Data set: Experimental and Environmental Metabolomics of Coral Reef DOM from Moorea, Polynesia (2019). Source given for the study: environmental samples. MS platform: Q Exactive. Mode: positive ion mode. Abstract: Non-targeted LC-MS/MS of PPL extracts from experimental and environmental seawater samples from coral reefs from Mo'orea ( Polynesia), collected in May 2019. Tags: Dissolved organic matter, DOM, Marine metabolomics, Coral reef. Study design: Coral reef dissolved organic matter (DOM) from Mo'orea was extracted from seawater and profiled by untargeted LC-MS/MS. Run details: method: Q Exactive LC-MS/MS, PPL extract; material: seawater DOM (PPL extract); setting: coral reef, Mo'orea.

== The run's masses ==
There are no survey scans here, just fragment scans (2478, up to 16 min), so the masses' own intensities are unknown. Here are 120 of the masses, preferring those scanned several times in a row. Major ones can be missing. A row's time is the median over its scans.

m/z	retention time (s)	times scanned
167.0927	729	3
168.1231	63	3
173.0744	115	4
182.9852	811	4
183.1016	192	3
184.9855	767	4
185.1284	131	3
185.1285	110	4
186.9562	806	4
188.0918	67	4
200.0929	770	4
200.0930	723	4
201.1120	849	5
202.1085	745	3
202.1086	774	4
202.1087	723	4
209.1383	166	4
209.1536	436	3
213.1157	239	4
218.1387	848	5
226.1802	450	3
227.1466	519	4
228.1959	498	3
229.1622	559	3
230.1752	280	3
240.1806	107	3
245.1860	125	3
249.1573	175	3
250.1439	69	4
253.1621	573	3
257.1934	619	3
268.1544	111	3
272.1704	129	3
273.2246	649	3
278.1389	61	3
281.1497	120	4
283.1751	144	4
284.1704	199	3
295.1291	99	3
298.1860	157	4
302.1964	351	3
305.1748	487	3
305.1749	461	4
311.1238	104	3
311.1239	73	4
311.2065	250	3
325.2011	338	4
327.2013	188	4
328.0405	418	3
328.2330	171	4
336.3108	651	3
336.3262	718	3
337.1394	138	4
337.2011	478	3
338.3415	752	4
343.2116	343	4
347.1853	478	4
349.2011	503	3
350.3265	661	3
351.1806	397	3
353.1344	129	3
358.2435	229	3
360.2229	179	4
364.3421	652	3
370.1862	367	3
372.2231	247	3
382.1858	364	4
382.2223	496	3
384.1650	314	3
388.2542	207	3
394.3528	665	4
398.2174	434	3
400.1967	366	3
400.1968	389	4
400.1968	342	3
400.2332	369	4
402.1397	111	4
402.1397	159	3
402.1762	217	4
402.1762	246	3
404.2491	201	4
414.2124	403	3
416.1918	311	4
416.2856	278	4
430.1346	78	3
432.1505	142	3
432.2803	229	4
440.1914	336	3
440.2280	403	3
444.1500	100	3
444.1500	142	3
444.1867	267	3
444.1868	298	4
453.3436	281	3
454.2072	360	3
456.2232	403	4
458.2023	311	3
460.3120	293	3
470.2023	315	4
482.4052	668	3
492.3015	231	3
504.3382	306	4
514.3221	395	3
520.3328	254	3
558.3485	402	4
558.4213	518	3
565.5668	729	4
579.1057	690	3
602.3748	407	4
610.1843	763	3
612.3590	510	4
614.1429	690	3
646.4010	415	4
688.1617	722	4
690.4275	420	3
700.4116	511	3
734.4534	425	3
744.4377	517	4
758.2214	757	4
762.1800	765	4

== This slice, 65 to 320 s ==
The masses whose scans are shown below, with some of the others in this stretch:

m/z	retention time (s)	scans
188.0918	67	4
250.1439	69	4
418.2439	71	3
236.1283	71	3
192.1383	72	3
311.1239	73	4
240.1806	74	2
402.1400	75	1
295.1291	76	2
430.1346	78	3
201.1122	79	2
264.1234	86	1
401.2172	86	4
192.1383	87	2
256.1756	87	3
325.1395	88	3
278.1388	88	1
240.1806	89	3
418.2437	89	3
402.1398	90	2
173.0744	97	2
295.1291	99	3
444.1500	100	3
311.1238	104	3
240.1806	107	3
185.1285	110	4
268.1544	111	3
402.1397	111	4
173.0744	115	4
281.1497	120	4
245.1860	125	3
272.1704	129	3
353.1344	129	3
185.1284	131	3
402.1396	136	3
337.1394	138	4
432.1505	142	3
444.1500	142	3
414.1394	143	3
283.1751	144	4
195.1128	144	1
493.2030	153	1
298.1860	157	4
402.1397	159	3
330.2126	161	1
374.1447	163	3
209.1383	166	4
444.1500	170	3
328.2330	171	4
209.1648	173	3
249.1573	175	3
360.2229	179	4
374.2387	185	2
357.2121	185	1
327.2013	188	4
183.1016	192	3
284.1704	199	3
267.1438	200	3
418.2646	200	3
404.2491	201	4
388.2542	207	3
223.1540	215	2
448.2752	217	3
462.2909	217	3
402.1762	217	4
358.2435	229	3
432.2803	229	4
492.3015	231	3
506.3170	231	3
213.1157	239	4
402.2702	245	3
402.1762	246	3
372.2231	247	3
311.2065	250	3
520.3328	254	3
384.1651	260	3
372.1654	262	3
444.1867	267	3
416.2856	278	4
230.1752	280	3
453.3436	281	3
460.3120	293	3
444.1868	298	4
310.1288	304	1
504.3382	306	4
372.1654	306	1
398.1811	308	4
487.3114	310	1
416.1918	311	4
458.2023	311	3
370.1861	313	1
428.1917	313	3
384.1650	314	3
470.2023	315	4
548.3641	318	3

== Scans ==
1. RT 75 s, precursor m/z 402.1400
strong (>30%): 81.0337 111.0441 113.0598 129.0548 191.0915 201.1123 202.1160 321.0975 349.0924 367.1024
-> C17H24NO10+; most likely C17H20O10 as [M+NH4]+. No structure assigned.
Peaks:
367.1024 C17H19O9+ loss of H2O + NH3
349.0924 C17H17O8+ loss of 2 H2O + NH3
321.0975 C16H17O7+
201.1123 C10H17O4+
191.0915 C8H15O5+
129.0548 C6H9O3+
113.0598 C6H9O2+
111.0441 C6H7O2+
81.0337 C5H5O+

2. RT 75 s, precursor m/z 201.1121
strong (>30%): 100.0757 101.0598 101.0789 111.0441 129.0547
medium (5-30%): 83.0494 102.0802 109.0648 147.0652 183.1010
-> Composition C10H17O4+; not identified further. Possibly formed in the source.
Peaks:
183.1010 C10H15O3+ loss of H2O
147.0652 C6H11O4+ loss of C4H6
129.0547 C6H9O3+ loss of C4H8O
111.0441 C6H7O2+ loss of C4H10O2
109.0648 C7H9O+ loss of C3H8O3
101.0598 C5H9O2+
83.0494 C5H7O+

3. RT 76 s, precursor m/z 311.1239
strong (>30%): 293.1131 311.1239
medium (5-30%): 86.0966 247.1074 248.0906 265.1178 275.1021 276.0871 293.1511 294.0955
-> C14H19N2O6+; most likely C14H18N2O6 as [M+H]+. No structure assigned.
Peaks:
311.1239 precursor
293.1131 C14H17N2O5+ loss of H2O
276.0871 C14H14NO5+ loss of H2O + NH3
275.1021 C14H15N2O4+ loss of 2 H2O
265.1178 C13H17N2O4+ loss of CH2O2
247.1074 C13H15N2O3+ loss of CH2O2 + H2O
86.0966 C5H12N+

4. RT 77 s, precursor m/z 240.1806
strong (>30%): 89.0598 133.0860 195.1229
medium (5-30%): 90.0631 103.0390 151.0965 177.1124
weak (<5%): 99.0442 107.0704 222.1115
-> C10H26NO5+; most likely C10H22O5 as [M+NH4]+. No structure assigned. Likely class: Organooxygen compounds.
Structure candidates for C10H22O5 [M+NH4]+, most likely first:
3,6,9,12-Tetraoxatetradecan-1-ol, CCOCCOCCOCCOCCO 0.43
not listed 0.57
Peaks:
195.1229 C8H19O5+ loss of C2H7N
177.1124 C8H17O4+
151.0965 C6H15O4+ loss of C4H11NO
107.0704 C4H11O3+
103.0390 C4H7O3+
89.0598 C4H9O2+

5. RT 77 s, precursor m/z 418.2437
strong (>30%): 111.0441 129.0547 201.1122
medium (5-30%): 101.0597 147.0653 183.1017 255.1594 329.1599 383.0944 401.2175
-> Composition C20H36NO8+; not identified further.
Peaks:
401.2175 C20H33O8+ loss of NH3
329.1599 C16H25O7+ loss of C4H11NO
255.1594 C14H23O4+
201.1122 C10H17O4+
183.1017 C10H15O3+
147.0653 C6H11O4+
129.0547 C6H9O3+
111.0441 C6H7O2+
101.0597 C5H9O2+

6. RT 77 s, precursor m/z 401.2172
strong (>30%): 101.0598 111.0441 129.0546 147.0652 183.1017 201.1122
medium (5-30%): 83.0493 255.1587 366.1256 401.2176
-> Composition C20H33O8+; not identified further. Likely class: Carboxylic acids and derivatives.
Peaks:
401.2176 precursor
255.1587 C14H23O4+
201.1122 C10H17O4+
183.1017 C10H15O3+
147.0652 C6H11O4+
129.0546 C6H9O3+
111.0441 C6H7O2+
101.0598 C5H9O2+
83.0493 C5H7O+

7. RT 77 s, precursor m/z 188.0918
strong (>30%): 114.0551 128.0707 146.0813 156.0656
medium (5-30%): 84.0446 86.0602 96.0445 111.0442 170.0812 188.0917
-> Composition C8H14NO4+; not identified further. Likely class: Organooxygen compounds.
Peaks:
188.0917 precursor
170.0812 C8H12NO3+ loss of H2O
156.0656 C7H10NO3+ loss of CH4O
146.0813 C6H12NO3+ loss of C2H2O
128.0707 C6H10NO2+ loss of C2H4O2
114.0551 C5H8NO2+ loss of C3H6O2
111.0442 C6H7O2+ loss of C2H7NO2
96.0445 C5H6NO+ loss of C3H8O3
86.0602 C4H8NO+
84.0446 C4H6NO+

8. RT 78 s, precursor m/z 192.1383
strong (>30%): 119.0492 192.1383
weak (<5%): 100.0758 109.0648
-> DEET, C12H17NO, [M+H]+, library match (level 2). SMILES CCN(CC)C(=O)c1cccc(C)c1.
Peaks:
192.1383 precursor
119.0492 C8H7O+ (*C(=O)c1cccc(C)c1)
109.0648 C7H9O+ loss of C5H9N
100.0758 C5H10NO+ (*C(=O)N(CC)CC)

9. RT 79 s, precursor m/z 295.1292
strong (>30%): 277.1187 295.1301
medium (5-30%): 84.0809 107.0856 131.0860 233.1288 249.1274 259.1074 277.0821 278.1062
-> Composition C14H19N2O5+; not identified further.
Peaks:
295.1301 precursor
277.1187 C14H17N2O4+ loss of H2O
259.1074 C14H15N2O3+ loss of 2 H2O
233.1288 C13H17N2O2+ loss of CH2O3
131.0860 C10H11+
107.0856 C8H11+
84.0809 C5H10N+

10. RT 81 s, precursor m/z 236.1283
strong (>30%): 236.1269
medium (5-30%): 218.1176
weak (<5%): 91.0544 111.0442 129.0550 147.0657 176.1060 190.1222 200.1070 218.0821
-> Composition C13H18NO3+; not identified further.
Peaks:
236.1269 precursor
218.1176 C13H16NO2+ loss of H2O
200.1070 C13H14NO+ loss of 2 H2O
190.1222 C12H16NO+ loss of CH2O2
129.0550 C6H9O3+
111.0442 C6H7O2+
91.0544 C7H7+

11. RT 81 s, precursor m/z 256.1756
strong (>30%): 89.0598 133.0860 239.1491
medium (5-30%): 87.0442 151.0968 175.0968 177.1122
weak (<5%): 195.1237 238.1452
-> Best structure, with high confidence: pentaethylene glycol, OCCOCCOCCOCCOCCO (C10H22O6, [M+NH4]+). Likely class: Organooxygen compounds.
Structure candidates for C10H22O6 [M+NH4]+, most likely first:
pentaethylene glycol, OCCOCCOCCOCCOCCO 0.91
not listed 0.09
Peaks:
239.1491 C10H23O6+ loss of NH3
195.1237 C8H19O5+ (*OCCOCCOCCOCCO)
177.1122 C8H17O4+ (*CCOCCOCCOCCO)
175.0968 C8H15O4+
151.0968 C6H15O4+ (*OCCOCCOCCO)
133.0860 C6H13O3+ (*CCOCCOCCO)
89.0598 C4H9O2+ (*CCOCCO)
87.0442 C4H7O2+

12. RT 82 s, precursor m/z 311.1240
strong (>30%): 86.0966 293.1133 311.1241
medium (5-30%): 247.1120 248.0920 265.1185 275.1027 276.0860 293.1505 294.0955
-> C14H19N2O6+; most likely C14H18N2O6 as [M+H]+. No structure assigned.
Peaks:
311.1241 precursor
293.1133 C14H17N2O5+ loss of H2O
276.0860 C14H14NO5+ loss of H2O + NH3
275.1027 C14H15N2O4+ loss of 2 H2O
265.1185 C13H17N2O4+ loss of CH2O2
248.0920 C13H14NO4+ loss of CH5NO2
86.0966 C5H12N+

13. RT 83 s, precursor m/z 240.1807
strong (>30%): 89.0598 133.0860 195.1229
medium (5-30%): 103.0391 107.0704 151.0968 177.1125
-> C10H26NO5+; most likely C10H22O5 as [M+NH4]+. No structure assigned. Likely class: Organooxygen compounds.
Structure candidates for C10H22O5 [M+NH4]+, most likely first:
3,6,9,12-Tetraoxatetradecan-1-ol, CCOCCOCCOCCOCCO 0.43
not listed 0.57
Peaks:
195.1229 C8H19O5+ loss of C2H7N
177.1125 C8H17O4+
151.0968 C6H15O4+ loss of C4H11NO
107.0704 C4H11O3+
103.0391 C4H7O3+
89.0598 C4H9O2+

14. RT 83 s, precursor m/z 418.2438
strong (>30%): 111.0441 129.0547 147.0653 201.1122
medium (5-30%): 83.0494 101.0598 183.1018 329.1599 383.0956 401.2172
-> Composition C20H36NO8+; not identified further.
Peaks:
401.2172 C20H33O8+ loss of NH3
329.1599 C16H25O7+ loss of C4H11NO
201.1122 C10H17O4+
183.1018 C10H15O3+
147.0653 C6H11O4+
129.0547 C6H9O3+
111.0441 C6H7O2+
101.0598 C5H9O2+
83.0494 C5H7O+

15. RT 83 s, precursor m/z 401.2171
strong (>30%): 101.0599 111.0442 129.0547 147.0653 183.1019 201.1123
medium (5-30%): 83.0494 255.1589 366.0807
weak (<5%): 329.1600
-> Composition C20H33O8+; not identified further.
Peaks:
329.1600 C16H25O7+ loss of C4H8O
255.1589 C14H23O4+
201.1123 C10H17O4+
183.1019 C10H15O3+
147.0653 C6H11O4+
129.0547 C6H9O3+
111.0442 C6H7O2+
101.0599 C5H9O2+
83.0494 C5H7O+

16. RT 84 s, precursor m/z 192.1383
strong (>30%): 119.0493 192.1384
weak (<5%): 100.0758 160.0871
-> C12H17NO, seen as [M+H]+. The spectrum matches DEET, CCN(CC)C(=O)c1cccc(C)c1 (MSI level 2). Belongs to Benzene and substituted derivatives.
Peaks:
192.1384 precursor
119.0493 C8H7O+ (*C(=O)c1cccc(C)c1)
100.0758 C5H10NO+ (*C(=O)N(CC)CC)

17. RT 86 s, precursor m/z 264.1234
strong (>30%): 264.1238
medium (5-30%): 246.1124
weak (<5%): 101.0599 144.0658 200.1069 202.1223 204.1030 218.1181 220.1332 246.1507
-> Composition C14H18NO4+; not identified further.
Peaks:
264.1238 precursor
246.1124 C14H16NO3+ loss of H2O
220.1332 C13H18NO2+ loss of CO2
218.1181 C13H16NO2+ loss of CH2O2
202.1223 C13H16NO+ loss of CH2O3
200.1069 C13H14NO+ loss of CH2O2 + H2O
144.0658 C6H10NO3+
101.0599 C5H9O2+

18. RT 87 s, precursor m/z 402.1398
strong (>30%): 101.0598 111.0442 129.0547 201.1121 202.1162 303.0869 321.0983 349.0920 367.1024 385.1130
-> Composition C17H24NO10+; not identified further.
Peaks:
385.1130 C17H21O10+ loss of NH3
367.1024 C17H19O9+ loss of H2O + NH3
349.0920 C17H17O8+ loss of 2 H2O + NH3
303.0869 C16H15O6+
201.1121 C10H17O4+
129.0547 C6H9O3+
111.0442 C6H7O2+
101.0598 C5H9O2+

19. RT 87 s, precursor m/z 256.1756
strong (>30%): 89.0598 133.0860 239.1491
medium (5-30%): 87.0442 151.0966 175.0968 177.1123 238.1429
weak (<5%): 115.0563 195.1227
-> Best structure, with high confidence: pentaethylene glycol, OCCOCCOCCOCCOCCO (C10H22O6, [M+NH4]+). Likely class: Organooxygen compounds.
Structure candidates for C10H22O6 [M+NH4]+, most likely first:
pentaethylene glycol, OCCOCCOCCOCCOCCO 0.91
not listed 0.09
Peaks:
239.1491 C10H23O6+ loss of NH3
195.1227 C8H19O5+ (*OCCOCCOCCOCCO)
177.1123 C8H17O4+ (*CCOCCOCCOCCO)
175.0968 C8H15O4+
151.0966 C6H15O4+ (*OCCOCCOCCO)
133.0860 C6H13O3+ (*CCOCCOCCO)
89.0598 C4H9O2+ (*CCOCCO)
87.0442 C4H7O2+

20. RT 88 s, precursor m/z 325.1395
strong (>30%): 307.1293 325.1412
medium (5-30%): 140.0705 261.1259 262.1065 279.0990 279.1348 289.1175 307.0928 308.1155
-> Composition C15H21N2O6+; not identified further.
Peaks:
325.1412 precursor
307.1293 C15H19N2O5+ loss of H2O
289.1175 C15H17N2O4+ loss of 2 H2O
279.1348 C14H19N2O4+ loss of CH2O2
140.0705 C7H10NO2+

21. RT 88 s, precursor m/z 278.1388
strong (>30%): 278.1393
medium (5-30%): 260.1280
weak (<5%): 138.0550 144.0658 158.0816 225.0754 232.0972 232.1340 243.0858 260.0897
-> Composition C15H20NO4+; not identified further.
Peaks:
278.1393 precursor
260.1280 C15H18NO3+ loss of H2O
232.1340 C14H18NO2+ loss of CH2O2
232.0972 C13H14NO3+ loss of C2H6O
158.0816 C7H12NO3+
144.0658 C6H10NO3+
138.0550 C7H8NO2+

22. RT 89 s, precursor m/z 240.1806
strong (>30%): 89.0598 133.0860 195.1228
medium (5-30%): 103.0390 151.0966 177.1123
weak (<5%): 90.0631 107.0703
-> C10H26NO5+; most likely C10H22O5 as [M+NH4]+. No structure assigned. Likely class: Organooxygen compounds.
Structure candidates for C10H22O5 [M+NH4]+, most likely first:
3,6,9,12-Tetraoxatetradecan-1-ol, CCOCCOCCOCCOCCO 0.43
not listed 0.57
Peaks:
195.1228 C8H19O5+ loss of C2H7N
177.1123 C8H17O4+
151.0966 C6H15O4+ loss of C4H11NO
107.0703 C4H11O3+
103.0390 C4H7O3+
89.0598 C4H9O2+

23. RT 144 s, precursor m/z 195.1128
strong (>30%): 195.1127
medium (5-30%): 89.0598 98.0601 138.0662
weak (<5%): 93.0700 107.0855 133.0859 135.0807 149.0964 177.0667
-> Composition C10H15N2O2+; not identified further.
Peaks:
195.1127 precursor
135.0807 C9H11O+ loss of CH4N2O
107.0855 C8H11+ loss of C2H4N2O2
98.0601 C5H8NO+ loss of C5H7NO
93.0700 C7H9+

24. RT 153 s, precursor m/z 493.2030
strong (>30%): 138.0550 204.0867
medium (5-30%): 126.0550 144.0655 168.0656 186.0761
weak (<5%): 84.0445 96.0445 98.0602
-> Composition C20H33N2O12+; not identified further. Likely class: Organooxygen compounds.
Peaks:
204.0867 C8H14NO5+
186.0761 C8H12NO4+
168.0656 C8H10NO3+
144.0655 C6H10NO3+
138.0550 C7H8NO2+
126.0550 C6H8NO2+
84.0445 C4H6NO+

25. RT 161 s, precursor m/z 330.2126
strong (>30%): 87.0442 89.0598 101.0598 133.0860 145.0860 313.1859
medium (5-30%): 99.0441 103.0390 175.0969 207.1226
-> C13H32NO8+; most likely C13H28O8 as [M+NH4]+. No structure assigned. Likely class: Glycerolipids.
Structure candidates for C13H28O8 [M+NH4]+, most likely first:
OCCOCCOCCOCC(O)COCCOCCO (in silico) 0.07
OCCOCCOCCOCCOCC(O)COCCO (in silico) 0.04
pentaerythritol ethoxylate (3/4 EO/OH), OCCOCC(COCCO)(COCCO)COCCO 0.03
not listed 0.86
Peaks:
313.1859 C13H29O8+ loss of NH3
175.0969 C8H15O4+
145.0860 C7H13O3+
133.0860 C6H13O3+
103.0390 C4H7O3+
101.0598 C5H9O2+
99.0441 C5H7O2+
89.0598 C4H9O2+
87.0442 C4H7O2+

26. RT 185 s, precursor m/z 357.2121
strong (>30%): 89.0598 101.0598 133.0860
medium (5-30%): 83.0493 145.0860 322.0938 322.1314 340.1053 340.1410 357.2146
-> C15H33O9+; most likely C15H32O9 as [M+H]+. No structure assigned.
Peaks:
357.2146 precursor
145.0860 C7H13O3+
133.0860 C6H13O3+
101.0598 C5H9O2+
89.0598 C4H9O2+
83.0493 C5H7O+

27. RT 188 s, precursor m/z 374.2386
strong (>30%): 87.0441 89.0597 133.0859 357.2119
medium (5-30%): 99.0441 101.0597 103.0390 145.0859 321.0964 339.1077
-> Comes out with scan 26, and together they fit one molecule, C15H32O9, as [M+H]+ there and [M+NH4]+ here. So this ion is probably C15H36NO9+.
Peaks:
357.2119 C15H33O9+ loss of NH3
145.0859 C7H13O3+
133.0859 C6H13O3+
103.0390 C4H7O3+
101.0597 C5H9O2+
99.0441 C5H7O2+
89.0597 C4H9O2+
87.0441 C4H7O2+

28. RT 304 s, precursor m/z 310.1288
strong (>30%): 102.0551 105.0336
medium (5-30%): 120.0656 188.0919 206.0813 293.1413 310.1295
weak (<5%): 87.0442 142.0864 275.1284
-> C15H20NO6+; most likely C15H19NO6 as [M+H]+. No structure assigned.
Peaks:
310.1295 precursor
206.0813 C11H12NO3+
188.0919 C8H14NO4+
142.0864 C7H12NO2+
120.0656 C4H10NO3+
105.0336 C7H5O+
102.0551 C4H8NO2+
87.0442 C4H7O2+

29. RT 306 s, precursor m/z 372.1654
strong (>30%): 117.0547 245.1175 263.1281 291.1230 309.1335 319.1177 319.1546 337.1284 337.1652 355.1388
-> C17H26NO8+; most likely C17H22O8 as [M+NH4]+. No structure assigned.
Peaks:
355.1388 C17H23O8+ loss of NH3
337.1284 C17H21O7+ loss of H2O + NH3
319.1177 C17H19O6+ loss of 2 H2O + NH3
309.1335 C16H21O6+ loss of CH5NO2
291.1230 C16H19O5+
263.1281 C15H19O4+
245.1175 C15H17O3+
117.0547 C5H9O3+

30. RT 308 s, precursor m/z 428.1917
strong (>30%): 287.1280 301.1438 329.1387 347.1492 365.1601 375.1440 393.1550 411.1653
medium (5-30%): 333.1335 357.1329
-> C20H30NO9+; most likely C20H26O9 as [M+NH4]+. No structure assigned.
Peaks:
411.1653 C20H27O9+ loss of NH3
393.1550 C20H25O8+ loss of H2O + NH3
375.1440 C20H23O7+ loss of 2 H2O + NH3
365.1601 C19H25O7+ loss of CH5NO2
357.1329 C20H21O6+
347.1492 C19H23O6+
333.1335 C18H21O6+
329.1387 C19H21O5+
301.1438 C18H21O4+
287.1280 C17H19O4+

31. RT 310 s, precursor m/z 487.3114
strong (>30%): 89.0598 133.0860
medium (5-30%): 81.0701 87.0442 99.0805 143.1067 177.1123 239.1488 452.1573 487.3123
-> C22H47O11+; most likely C22H46O11 as [M+H]+. No structure assigned. Likely class: Organooxygen compounds.
Peaks:
487.3123 precursor
239.1488 C10H23O6+
177.1123 C8H17O4+
143.1067 C8H15O2+
133.0860 C6H13O3+
99.0805 C6H11O+
89.0598 C4H9O2+
87.0442 C4H7O2+
81.0701 C6H9+

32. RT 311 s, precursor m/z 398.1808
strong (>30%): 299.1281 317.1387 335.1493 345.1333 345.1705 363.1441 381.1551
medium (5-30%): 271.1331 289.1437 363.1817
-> C19H28NO8+; most likely C19H24O8 as [M+NH4]+. No structure assigned.
Peaks:
381.1551 C19H25O8+ loss of NH3
363.1441 C19H23O7+ loss of H2O + NH3
345.1333 C19H21O6+ loss of 2 H2O + NH3
335.1493 C18H23O6+ loss of CH5NO2
317.1387 C18H21O5+
299.1281 C18H19O4+
289.1437 C17H21O4+
271.1331 C17H19O3+

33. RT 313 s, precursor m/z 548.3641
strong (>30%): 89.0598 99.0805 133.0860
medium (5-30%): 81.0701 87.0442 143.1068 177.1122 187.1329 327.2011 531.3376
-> C24H54NO12+; most likely C24H50O12 as [M+NH4]+. No structure assigned. Likely class: Organooxygen compounds.
Peaks:
531.3376 C24H51O12+ loss of NH3
327.2011 C14H31O8+
187.1329 C10H19O3+
177.1122 C8H17O4+
143.1068 C8H15O2+
133.0860 C6H13O3+
99.0805 C6H11O+
89.0598 C4H9O2+
87.0442 C4H7O2+
81.0701 C6H9+

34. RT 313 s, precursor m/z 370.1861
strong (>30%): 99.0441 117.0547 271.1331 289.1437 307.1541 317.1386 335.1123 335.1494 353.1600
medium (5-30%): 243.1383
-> C18H28NO7+; most likely C18H24O7 as [M+NH4]+. No structure assigned.
Peaks:
353.1600 C18H25O7+ loss of NH3
335.1494 C18H23O6+ loss of H2O + NH3
317.1386 C18H21O5+ loss of 2 H2O + NH3
307.1541 C17H23O5+ loss of CH5NO2
289.1437 C17H21O4+
271.1331 C17H19O3+
243.1383 C16H19O2+
117.0547 C5H9O3+
99.0441 C5H7O2+

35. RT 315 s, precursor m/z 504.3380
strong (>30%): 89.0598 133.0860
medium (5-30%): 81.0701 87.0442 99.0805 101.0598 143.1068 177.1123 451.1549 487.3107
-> Elutes with scan 31, and together they fit one molecule, C22H46O11, as [M+H]+ there and [M+NH4]+ here. So this ion is probably C22H50NO11+.
Peaks:
487.3107 C22H47O11+ loss of NH3
177.1123 C8H17O4+
143.1068 C8H15O2+
133.0860 C6H13O3+
101.0598 C5H9O2+
99.0805 C6H11O+
89.0598 C4H9O2+
87.0442 C4H7O2+
81.0701 C6H9+

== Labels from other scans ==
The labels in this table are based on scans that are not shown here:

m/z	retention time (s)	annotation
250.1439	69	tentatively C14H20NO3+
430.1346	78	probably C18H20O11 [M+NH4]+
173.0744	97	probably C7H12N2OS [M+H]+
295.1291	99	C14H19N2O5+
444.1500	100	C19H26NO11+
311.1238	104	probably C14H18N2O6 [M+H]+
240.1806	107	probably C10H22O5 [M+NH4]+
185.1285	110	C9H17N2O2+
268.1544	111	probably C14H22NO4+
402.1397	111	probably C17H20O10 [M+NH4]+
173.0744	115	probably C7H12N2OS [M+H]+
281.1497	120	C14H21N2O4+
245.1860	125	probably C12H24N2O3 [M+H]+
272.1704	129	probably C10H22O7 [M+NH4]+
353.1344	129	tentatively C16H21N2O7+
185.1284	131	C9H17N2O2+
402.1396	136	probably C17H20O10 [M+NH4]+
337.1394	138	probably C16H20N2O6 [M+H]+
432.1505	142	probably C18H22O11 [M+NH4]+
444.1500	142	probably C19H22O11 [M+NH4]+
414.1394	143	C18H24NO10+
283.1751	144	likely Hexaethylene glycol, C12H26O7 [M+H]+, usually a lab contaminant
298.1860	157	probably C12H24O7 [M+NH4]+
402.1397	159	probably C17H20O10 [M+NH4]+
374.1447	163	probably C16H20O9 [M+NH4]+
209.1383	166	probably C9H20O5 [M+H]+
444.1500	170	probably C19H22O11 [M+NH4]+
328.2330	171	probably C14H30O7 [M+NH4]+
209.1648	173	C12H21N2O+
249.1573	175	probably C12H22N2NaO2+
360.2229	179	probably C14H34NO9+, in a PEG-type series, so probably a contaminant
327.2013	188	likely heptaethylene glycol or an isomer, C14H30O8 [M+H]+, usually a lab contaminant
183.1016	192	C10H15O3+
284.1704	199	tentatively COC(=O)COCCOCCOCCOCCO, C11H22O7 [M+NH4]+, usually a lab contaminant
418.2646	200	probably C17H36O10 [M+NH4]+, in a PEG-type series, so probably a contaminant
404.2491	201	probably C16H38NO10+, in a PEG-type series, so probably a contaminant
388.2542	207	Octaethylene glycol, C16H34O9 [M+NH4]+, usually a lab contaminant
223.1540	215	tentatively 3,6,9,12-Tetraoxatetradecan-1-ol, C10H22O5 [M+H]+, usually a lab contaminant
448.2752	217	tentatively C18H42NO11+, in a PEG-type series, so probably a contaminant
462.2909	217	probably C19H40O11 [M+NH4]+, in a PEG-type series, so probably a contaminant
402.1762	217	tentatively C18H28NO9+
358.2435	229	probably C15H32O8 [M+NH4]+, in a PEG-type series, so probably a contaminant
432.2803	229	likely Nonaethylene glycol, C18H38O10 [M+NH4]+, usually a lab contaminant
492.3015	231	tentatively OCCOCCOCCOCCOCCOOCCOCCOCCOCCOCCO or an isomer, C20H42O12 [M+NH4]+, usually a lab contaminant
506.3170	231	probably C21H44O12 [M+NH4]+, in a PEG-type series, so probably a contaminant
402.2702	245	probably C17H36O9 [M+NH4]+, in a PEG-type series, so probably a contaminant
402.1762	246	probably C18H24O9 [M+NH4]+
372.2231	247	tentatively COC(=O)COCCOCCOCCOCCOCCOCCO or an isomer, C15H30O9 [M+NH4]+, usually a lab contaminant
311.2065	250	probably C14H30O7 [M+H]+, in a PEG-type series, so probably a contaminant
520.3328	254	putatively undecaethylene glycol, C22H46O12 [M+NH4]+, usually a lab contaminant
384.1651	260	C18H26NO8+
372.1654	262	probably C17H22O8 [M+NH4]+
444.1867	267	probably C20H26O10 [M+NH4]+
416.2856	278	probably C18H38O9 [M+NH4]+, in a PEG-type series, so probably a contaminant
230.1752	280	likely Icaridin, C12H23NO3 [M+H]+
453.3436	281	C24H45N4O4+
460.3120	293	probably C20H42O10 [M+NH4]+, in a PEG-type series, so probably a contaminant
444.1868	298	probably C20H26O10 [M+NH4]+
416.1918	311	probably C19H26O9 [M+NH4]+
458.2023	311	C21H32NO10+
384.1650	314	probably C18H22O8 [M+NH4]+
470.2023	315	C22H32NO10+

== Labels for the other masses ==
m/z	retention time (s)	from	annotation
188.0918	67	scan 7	C8H14NO4+
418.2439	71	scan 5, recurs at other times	C20H36NO8+ (perhaps background, or a peak's tail)
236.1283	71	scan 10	C13H18NO3+
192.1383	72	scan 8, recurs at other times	putatively DEET, C12H17NO [M+H]+ (perhaps background, or a peak's tail)
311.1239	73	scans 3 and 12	probably C14H18N2O6 [M+H]+
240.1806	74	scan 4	probably C10H22O5 [M+NH4]+
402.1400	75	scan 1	probably C17H20O10 [M+NH4]+
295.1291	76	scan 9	C14H19N2O5+
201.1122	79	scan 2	C10H17O4+
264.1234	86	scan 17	C14H18NO4+
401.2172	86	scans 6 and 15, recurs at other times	C20H33O8+ (perhaps background, or a peak's tail)
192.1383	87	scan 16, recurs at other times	putatively DEET, C12H17NO [M+H]+ (perhaps background, or a peak's tail)
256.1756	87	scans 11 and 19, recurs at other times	pentaethylene glycol, C10H22O6 [M+NH4]+, usually a lab contaminant (perhaps background, or a peak's tail)
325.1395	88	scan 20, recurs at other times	C15H21N2O6+ (perhaps background, or a peak's tail)
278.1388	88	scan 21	C15H20NO4+
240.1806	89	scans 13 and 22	probably C10H22O5 [M+NH4]+
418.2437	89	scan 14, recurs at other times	C20H36NO8+ (perhaps background, or a peak's tail)
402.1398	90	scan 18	C17H24NO10+
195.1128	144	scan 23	C10H15N2O2+
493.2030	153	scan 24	C20H33N2O12+
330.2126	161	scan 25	probably C13H28O8 [M+NH4]+, in a PEG-type series, so probably a contaminant
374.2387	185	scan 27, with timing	probably [M+NH4]+ of the molecule that gives 357.2121 (C15H32O9)
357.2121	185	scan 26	probably C15H32O9 [M+H]+
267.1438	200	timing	probably [M+H]+ of the molecule that gives 284.1704 (tentatively COC(=O)COCCOCCOCCOCCO), usually a lab contaminant
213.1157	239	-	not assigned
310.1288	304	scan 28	probably C15H19NO6 [M+H]+
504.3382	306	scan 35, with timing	probably [M+NH4]+ of the molecule that gives 487.3114 (C22H46O11), in a PEG-type series, so probably a contaminant
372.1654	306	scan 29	probably C17H22O8 [M+NH4]+
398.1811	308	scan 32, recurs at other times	probably C19H24O8 [M+NH4]+ (perhaps background, or a peak's tail)
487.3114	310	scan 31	probably C22H46O11 [M+H]+, in a PEG-type series, so probably a contaminant
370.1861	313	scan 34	probably C18H24O7 [M+NH4]+
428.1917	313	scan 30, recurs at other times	probably C20H26O9 [M+NH4]+ (perhaps background, or a peak's tail)
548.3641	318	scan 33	probably C24H50O12 [M+NH4]+, in a PEG-type series, so probably a contaminant

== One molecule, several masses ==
- At 185 s, 2 masses probably come from one molecule, C15H32O9: 357.2121 [M+H]+ and 374.2387 [M+NH4]+.
- At 199 s, 2 masses probably come from one molecule, tentatively COC(=O)COCCOCCOCCOCCO (C11H22O7), usually a lab contaminant: 284.1704 [M+NH4]+ and 267.1438 [M+H]+.
- At 310 s, 2 masses probably come from one molecule, C22H46O11, in a PEG-type series, so probably a contaminant: 487.3114 [M+H]+ and 504.3382 [M+NH4]+.